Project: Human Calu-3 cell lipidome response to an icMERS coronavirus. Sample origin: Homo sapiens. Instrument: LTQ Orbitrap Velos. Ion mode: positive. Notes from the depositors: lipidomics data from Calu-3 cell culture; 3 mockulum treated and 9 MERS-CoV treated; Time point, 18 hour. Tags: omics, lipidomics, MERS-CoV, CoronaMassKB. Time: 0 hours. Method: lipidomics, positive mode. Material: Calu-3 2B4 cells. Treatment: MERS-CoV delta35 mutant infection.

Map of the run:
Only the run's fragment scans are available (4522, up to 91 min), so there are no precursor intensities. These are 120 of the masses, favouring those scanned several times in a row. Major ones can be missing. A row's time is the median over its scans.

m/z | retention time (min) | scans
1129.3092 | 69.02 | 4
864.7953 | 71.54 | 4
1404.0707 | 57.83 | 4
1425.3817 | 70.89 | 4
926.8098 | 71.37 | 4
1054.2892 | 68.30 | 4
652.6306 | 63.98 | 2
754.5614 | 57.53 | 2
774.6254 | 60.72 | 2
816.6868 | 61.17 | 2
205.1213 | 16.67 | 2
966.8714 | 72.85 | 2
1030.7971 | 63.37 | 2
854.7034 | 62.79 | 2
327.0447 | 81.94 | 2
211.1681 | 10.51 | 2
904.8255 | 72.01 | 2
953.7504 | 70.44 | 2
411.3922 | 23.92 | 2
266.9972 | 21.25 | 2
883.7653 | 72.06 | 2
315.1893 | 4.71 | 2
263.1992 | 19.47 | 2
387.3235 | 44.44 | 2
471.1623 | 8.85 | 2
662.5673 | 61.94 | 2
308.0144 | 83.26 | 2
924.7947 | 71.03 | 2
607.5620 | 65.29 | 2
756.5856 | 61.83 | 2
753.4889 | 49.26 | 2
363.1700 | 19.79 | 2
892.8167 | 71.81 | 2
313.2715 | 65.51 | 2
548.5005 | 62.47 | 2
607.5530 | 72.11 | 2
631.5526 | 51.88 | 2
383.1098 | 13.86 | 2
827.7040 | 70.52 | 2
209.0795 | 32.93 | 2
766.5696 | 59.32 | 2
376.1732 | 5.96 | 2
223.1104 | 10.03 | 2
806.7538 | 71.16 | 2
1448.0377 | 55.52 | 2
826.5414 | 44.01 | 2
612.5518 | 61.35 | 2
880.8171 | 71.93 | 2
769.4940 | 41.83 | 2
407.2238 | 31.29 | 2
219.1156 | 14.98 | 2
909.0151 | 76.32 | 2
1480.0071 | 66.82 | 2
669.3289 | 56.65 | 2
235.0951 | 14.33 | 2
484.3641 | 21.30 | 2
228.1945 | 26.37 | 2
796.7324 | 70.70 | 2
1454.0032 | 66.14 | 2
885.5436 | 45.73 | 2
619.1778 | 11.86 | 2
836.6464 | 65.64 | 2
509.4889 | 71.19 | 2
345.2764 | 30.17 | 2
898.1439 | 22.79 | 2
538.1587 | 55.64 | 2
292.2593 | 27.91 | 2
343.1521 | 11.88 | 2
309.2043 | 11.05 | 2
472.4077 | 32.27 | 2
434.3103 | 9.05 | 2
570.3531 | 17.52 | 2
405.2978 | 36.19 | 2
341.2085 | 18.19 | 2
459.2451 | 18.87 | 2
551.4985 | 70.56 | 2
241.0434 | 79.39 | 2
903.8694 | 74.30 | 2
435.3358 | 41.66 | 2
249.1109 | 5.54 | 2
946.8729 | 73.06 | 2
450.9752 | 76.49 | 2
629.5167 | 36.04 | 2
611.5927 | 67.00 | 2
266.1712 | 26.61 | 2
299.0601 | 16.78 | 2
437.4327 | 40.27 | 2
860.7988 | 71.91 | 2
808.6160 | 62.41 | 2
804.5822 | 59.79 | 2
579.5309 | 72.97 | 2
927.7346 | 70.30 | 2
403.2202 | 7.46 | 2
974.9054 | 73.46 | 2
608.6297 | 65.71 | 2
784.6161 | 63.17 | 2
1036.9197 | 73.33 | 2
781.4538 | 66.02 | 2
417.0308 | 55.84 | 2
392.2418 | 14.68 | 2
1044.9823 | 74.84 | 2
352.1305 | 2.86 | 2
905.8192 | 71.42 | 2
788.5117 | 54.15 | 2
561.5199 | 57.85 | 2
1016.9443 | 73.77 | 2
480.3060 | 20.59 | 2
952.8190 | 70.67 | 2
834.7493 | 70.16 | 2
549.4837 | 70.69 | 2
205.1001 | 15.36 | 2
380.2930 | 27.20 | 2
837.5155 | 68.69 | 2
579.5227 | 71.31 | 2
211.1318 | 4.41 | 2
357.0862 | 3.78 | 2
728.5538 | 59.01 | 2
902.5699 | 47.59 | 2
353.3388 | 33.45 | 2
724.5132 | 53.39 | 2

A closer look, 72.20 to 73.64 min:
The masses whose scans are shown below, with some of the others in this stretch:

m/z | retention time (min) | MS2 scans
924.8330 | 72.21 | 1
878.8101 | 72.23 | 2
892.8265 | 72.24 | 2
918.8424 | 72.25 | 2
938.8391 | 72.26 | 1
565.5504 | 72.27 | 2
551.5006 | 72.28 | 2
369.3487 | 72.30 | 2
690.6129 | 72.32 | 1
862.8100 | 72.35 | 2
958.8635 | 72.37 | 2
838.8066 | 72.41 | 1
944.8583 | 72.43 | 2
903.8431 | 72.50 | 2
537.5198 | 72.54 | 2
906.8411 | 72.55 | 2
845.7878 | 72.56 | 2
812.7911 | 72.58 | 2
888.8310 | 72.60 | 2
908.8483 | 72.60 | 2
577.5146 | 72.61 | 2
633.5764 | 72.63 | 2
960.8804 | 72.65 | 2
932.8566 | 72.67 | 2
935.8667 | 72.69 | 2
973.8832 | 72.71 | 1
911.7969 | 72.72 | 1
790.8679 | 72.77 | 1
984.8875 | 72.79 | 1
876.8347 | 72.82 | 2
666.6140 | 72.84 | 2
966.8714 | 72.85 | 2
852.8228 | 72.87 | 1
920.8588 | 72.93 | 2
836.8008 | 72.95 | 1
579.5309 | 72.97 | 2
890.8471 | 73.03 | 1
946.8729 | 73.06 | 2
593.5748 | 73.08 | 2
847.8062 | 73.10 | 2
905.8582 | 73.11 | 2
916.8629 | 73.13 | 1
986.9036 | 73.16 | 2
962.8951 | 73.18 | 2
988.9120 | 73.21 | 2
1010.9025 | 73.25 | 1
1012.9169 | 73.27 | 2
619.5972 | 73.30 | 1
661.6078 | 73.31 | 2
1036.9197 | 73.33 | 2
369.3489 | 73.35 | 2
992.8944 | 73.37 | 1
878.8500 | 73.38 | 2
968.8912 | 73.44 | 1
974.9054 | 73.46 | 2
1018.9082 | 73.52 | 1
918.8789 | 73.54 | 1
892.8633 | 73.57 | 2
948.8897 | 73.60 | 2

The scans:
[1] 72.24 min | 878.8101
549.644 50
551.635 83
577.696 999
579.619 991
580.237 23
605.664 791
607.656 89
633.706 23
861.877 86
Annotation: Best ion formula, uncertain: C55H108NO6+. This scan alone may not settle the call.

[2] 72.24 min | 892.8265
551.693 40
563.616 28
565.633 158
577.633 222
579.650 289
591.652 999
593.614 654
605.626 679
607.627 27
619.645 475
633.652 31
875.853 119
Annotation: Ion formula C56H110NO6+; adduct and structure open. This scan alone may not settle the call.

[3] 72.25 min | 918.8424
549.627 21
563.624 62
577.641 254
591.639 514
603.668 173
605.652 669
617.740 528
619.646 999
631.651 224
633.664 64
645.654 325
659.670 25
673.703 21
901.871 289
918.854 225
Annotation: Ion formula C58H112NO6+; adduct and structure open. This scan alone may not settle the call.

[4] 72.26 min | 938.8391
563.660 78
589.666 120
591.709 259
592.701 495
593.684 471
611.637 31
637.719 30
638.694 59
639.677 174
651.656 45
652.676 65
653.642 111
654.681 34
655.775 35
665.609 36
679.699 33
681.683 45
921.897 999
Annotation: Best ion formula, uncertain: C61H110NO5+. What was isolated is the M+2 isotope of that ion.

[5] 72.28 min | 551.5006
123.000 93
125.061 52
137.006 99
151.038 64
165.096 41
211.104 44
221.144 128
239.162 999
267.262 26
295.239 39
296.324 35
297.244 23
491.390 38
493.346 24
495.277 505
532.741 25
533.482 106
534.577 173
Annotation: Ion formula C35H67O4+; adduct and structure open. This scan alone may not settle the call.

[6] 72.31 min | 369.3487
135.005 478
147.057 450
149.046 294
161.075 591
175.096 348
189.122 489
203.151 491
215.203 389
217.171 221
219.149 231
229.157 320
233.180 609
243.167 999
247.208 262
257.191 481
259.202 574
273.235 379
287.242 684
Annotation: Ion formula C27H45+; adduct and structure open. This scan alone may not settle the call. Much of the strong signal is not assigned to this ion.

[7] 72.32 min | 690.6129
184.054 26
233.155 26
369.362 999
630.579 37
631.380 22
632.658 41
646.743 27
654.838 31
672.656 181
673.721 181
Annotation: Best ion formula, uncertain: C47H80NO2+. This scan alone may not settle the call.

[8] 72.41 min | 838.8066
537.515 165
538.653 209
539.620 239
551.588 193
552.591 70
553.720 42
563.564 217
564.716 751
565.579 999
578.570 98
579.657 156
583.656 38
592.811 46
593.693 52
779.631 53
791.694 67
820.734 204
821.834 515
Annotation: Best ion formula, uncertain: C53H106NO5+. What was isolated is the M+2 isotope of that ion.

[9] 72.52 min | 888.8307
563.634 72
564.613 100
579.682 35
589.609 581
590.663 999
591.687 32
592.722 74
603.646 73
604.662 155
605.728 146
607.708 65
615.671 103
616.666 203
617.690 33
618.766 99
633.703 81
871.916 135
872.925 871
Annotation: Best ion formula, uncertain: C57H110NO5+. This scan alone may not settle the call.

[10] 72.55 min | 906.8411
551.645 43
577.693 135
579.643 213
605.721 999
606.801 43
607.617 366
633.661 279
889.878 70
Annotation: Best ion formula, uncertain: C57H112NO6+. This scan alone may not settle the call.

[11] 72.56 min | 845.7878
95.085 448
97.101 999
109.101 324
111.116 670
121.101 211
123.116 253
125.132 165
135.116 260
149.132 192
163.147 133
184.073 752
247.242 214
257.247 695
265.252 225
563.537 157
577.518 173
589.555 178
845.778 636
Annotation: Low-mass fragments fit 163.147 C12H19+, 149.132 C11H17+, 135.116 C10H15+, 125.132 C9H17+, 123.116 C9H15+, 121.101 C9H13+, 111.116 C8H15+, 109.101 C8H13+, 97.101 C7H13+, 95.085 C7H11+. No confident formula. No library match.

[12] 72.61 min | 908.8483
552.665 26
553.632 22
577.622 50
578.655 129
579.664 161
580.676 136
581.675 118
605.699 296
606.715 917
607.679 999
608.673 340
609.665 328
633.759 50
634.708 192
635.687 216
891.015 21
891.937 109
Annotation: Best ion formula, uncertain: C57H112NO6+. What was isolated is the M+2 isotope of that ion.

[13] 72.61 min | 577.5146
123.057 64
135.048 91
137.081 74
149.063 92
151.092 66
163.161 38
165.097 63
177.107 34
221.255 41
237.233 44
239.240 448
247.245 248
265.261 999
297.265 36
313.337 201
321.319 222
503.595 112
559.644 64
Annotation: Ion formula C37H69O4+; adduct and structure open. This scan alone may not settle the call.

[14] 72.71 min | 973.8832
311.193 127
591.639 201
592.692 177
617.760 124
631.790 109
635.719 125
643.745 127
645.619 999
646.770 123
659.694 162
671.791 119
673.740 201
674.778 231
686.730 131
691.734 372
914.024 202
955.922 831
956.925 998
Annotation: Best ion formula, uncertain: C61H117N2O6+. Another ion of the same compound would help confirm this.

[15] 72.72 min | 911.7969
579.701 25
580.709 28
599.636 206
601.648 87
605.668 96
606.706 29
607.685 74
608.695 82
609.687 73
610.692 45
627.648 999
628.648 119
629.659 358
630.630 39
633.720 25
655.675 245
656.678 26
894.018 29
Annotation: Best ion formula, uncertain: C57H108NaO6+. This scan alone may not settle the call.

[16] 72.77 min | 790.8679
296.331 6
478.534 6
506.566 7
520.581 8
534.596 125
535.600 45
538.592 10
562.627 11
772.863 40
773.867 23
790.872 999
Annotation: [M+H]+ of C54H111NO; a weak lead is N,N-dioctadecyloctadecan-1-amine oxide, CCCCCCCCCCCCCCCCCC[N+]([O-])(CCCCCCCCCCCCCCCCCC)CCCCCCCCCCCCCCCCCC or something close to it.
Peaks: 296.331: C20H42N+; 478.534: C33H68N+; 506.566: C35H72N+; 520.581: C36H74N+; 534.596: C37H76N+; 538.592: C36H76NO+; 562.627: C39H80N+; 772.863: C54H110N+; 790.872: C54H112NO+ precursor

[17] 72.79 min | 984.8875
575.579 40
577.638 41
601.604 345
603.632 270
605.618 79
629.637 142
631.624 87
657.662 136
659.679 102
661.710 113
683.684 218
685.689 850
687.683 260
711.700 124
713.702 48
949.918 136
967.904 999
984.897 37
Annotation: Best ion formula, uncertain: C63H118NO6+.

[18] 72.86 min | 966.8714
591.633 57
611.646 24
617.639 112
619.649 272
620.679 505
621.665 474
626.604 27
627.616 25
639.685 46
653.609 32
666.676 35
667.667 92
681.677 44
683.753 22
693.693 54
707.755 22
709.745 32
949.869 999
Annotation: Best ion formula, uncertain: C63H114NO5+. What was isolated is the M+2 isotope of that ion.

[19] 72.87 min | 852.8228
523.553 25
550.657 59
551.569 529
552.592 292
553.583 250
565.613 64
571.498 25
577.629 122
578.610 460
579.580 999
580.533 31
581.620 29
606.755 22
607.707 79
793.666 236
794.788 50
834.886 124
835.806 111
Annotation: Best ion formula, uncertain: C54H108NO5+. What was isolated is the M+2 isotope of that ion.

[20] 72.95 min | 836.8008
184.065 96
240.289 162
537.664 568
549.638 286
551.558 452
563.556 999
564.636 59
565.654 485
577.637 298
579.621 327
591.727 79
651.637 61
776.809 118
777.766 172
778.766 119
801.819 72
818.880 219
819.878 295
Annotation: Best ion formula, uncertain: C53H106NO5+. This scan alone may not settle the call.

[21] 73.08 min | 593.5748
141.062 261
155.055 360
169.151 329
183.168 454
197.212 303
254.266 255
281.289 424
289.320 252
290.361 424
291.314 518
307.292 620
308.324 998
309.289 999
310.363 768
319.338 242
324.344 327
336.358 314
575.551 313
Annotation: No confident formula. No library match.

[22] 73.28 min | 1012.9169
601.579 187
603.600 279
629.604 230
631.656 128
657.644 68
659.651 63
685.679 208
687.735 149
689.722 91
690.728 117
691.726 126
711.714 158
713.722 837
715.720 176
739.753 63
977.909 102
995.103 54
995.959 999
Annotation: Ion formula C65H122NO6+; adduct and structure open. This scan alone may not settle the call.

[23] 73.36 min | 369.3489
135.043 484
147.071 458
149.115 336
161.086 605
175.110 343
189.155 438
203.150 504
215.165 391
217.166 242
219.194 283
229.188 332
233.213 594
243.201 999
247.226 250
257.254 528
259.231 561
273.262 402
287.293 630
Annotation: Ion formula C27H45+; adduct and structure open. This scan alone may not settle the call. Much of the strong signal is not assigned to this ion.

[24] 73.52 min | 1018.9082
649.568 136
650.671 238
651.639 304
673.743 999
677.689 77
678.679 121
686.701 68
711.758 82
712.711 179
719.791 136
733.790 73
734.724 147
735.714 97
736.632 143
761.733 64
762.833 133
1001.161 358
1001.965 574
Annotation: Best ion formula, uncertain: C67H120NO5+. This scan alone may not settle the call.
Peaks: 650.671: C47H86+•; 651.639: C46H83O+; 734.724: C52H94O+•; 736.632: C49H84O4+•; 761.733: C50H97O4+

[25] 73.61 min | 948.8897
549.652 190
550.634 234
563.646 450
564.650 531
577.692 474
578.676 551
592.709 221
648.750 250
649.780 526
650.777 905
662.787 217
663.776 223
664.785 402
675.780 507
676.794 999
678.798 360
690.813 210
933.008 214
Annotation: Best ion formula, uncertain: C60H118NO6+.

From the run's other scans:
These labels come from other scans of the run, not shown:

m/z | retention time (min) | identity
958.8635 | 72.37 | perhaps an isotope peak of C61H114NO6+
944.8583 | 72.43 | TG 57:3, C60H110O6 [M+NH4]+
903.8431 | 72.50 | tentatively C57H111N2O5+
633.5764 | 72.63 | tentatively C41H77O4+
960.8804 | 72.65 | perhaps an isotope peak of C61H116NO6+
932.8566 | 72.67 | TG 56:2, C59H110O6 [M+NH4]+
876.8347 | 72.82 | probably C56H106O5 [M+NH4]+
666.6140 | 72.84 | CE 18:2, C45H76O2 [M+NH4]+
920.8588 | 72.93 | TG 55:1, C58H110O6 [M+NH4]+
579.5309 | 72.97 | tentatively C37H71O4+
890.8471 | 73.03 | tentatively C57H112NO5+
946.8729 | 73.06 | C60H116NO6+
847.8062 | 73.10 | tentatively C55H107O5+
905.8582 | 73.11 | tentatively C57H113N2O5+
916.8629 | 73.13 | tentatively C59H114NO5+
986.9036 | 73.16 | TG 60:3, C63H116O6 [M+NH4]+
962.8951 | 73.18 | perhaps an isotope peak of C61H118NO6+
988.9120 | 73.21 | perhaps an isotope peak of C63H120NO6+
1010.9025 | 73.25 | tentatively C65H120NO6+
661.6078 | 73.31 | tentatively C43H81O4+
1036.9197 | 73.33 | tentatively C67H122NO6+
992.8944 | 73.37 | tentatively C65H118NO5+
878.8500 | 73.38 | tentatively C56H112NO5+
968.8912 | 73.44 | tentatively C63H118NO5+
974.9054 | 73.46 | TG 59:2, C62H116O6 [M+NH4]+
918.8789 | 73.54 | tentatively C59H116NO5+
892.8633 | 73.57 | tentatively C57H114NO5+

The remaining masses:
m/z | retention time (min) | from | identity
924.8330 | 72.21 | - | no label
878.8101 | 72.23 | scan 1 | tentatively C55H108NO6+
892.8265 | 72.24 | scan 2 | probably C56H110NO6+
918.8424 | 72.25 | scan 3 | probably C58H112NO6+
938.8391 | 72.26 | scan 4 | perhaps an isotope peak of C61H110NO5+
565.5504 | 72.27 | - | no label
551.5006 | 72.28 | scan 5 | probably C35H67O4+
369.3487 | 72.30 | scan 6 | probably C27H45+ (the spectrum may be mixed)
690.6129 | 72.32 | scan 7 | tentatively C47H80NO2+
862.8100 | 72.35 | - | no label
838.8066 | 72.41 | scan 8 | perhaps an isotope peak of C53H106NO5+
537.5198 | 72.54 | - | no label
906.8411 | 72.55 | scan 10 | tentatively C57H112NO6+
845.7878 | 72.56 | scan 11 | no label
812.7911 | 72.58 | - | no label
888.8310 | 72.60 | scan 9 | tentatively C57H110NO5+
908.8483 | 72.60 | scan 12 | perhaps an isotope peak of C57H112NO6+
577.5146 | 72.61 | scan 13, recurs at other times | probably C37H69O4+ (perhaps background, or a peak's tail)
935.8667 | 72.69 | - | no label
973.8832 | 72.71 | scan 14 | tentatively C61H117N2O6+
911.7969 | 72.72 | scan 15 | tentatively C57H108NaO6+
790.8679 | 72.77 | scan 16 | tentatively N,N-dioctadecyloctadecan-1-amine oxide or an isomer, C54H111NO [M+H]+, usually a lab contaminant
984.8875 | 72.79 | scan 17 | tentatively C63H118NO6+
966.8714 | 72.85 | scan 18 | perhaps an isotope peak of C63H114NO5+
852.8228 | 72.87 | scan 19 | perhaps an isotope peak of C54H108NO5+
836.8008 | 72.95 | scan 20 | tentatively C53H106NO5+
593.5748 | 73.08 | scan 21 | no label
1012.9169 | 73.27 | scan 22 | probably C65H122NO6+
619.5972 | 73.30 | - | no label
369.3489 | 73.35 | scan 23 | probably C27H45+ (the spectrum may be mixed)
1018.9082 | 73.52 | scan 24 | tentatively C67H120NO5+
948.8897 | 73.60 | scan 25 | tentatively C60H118NO6+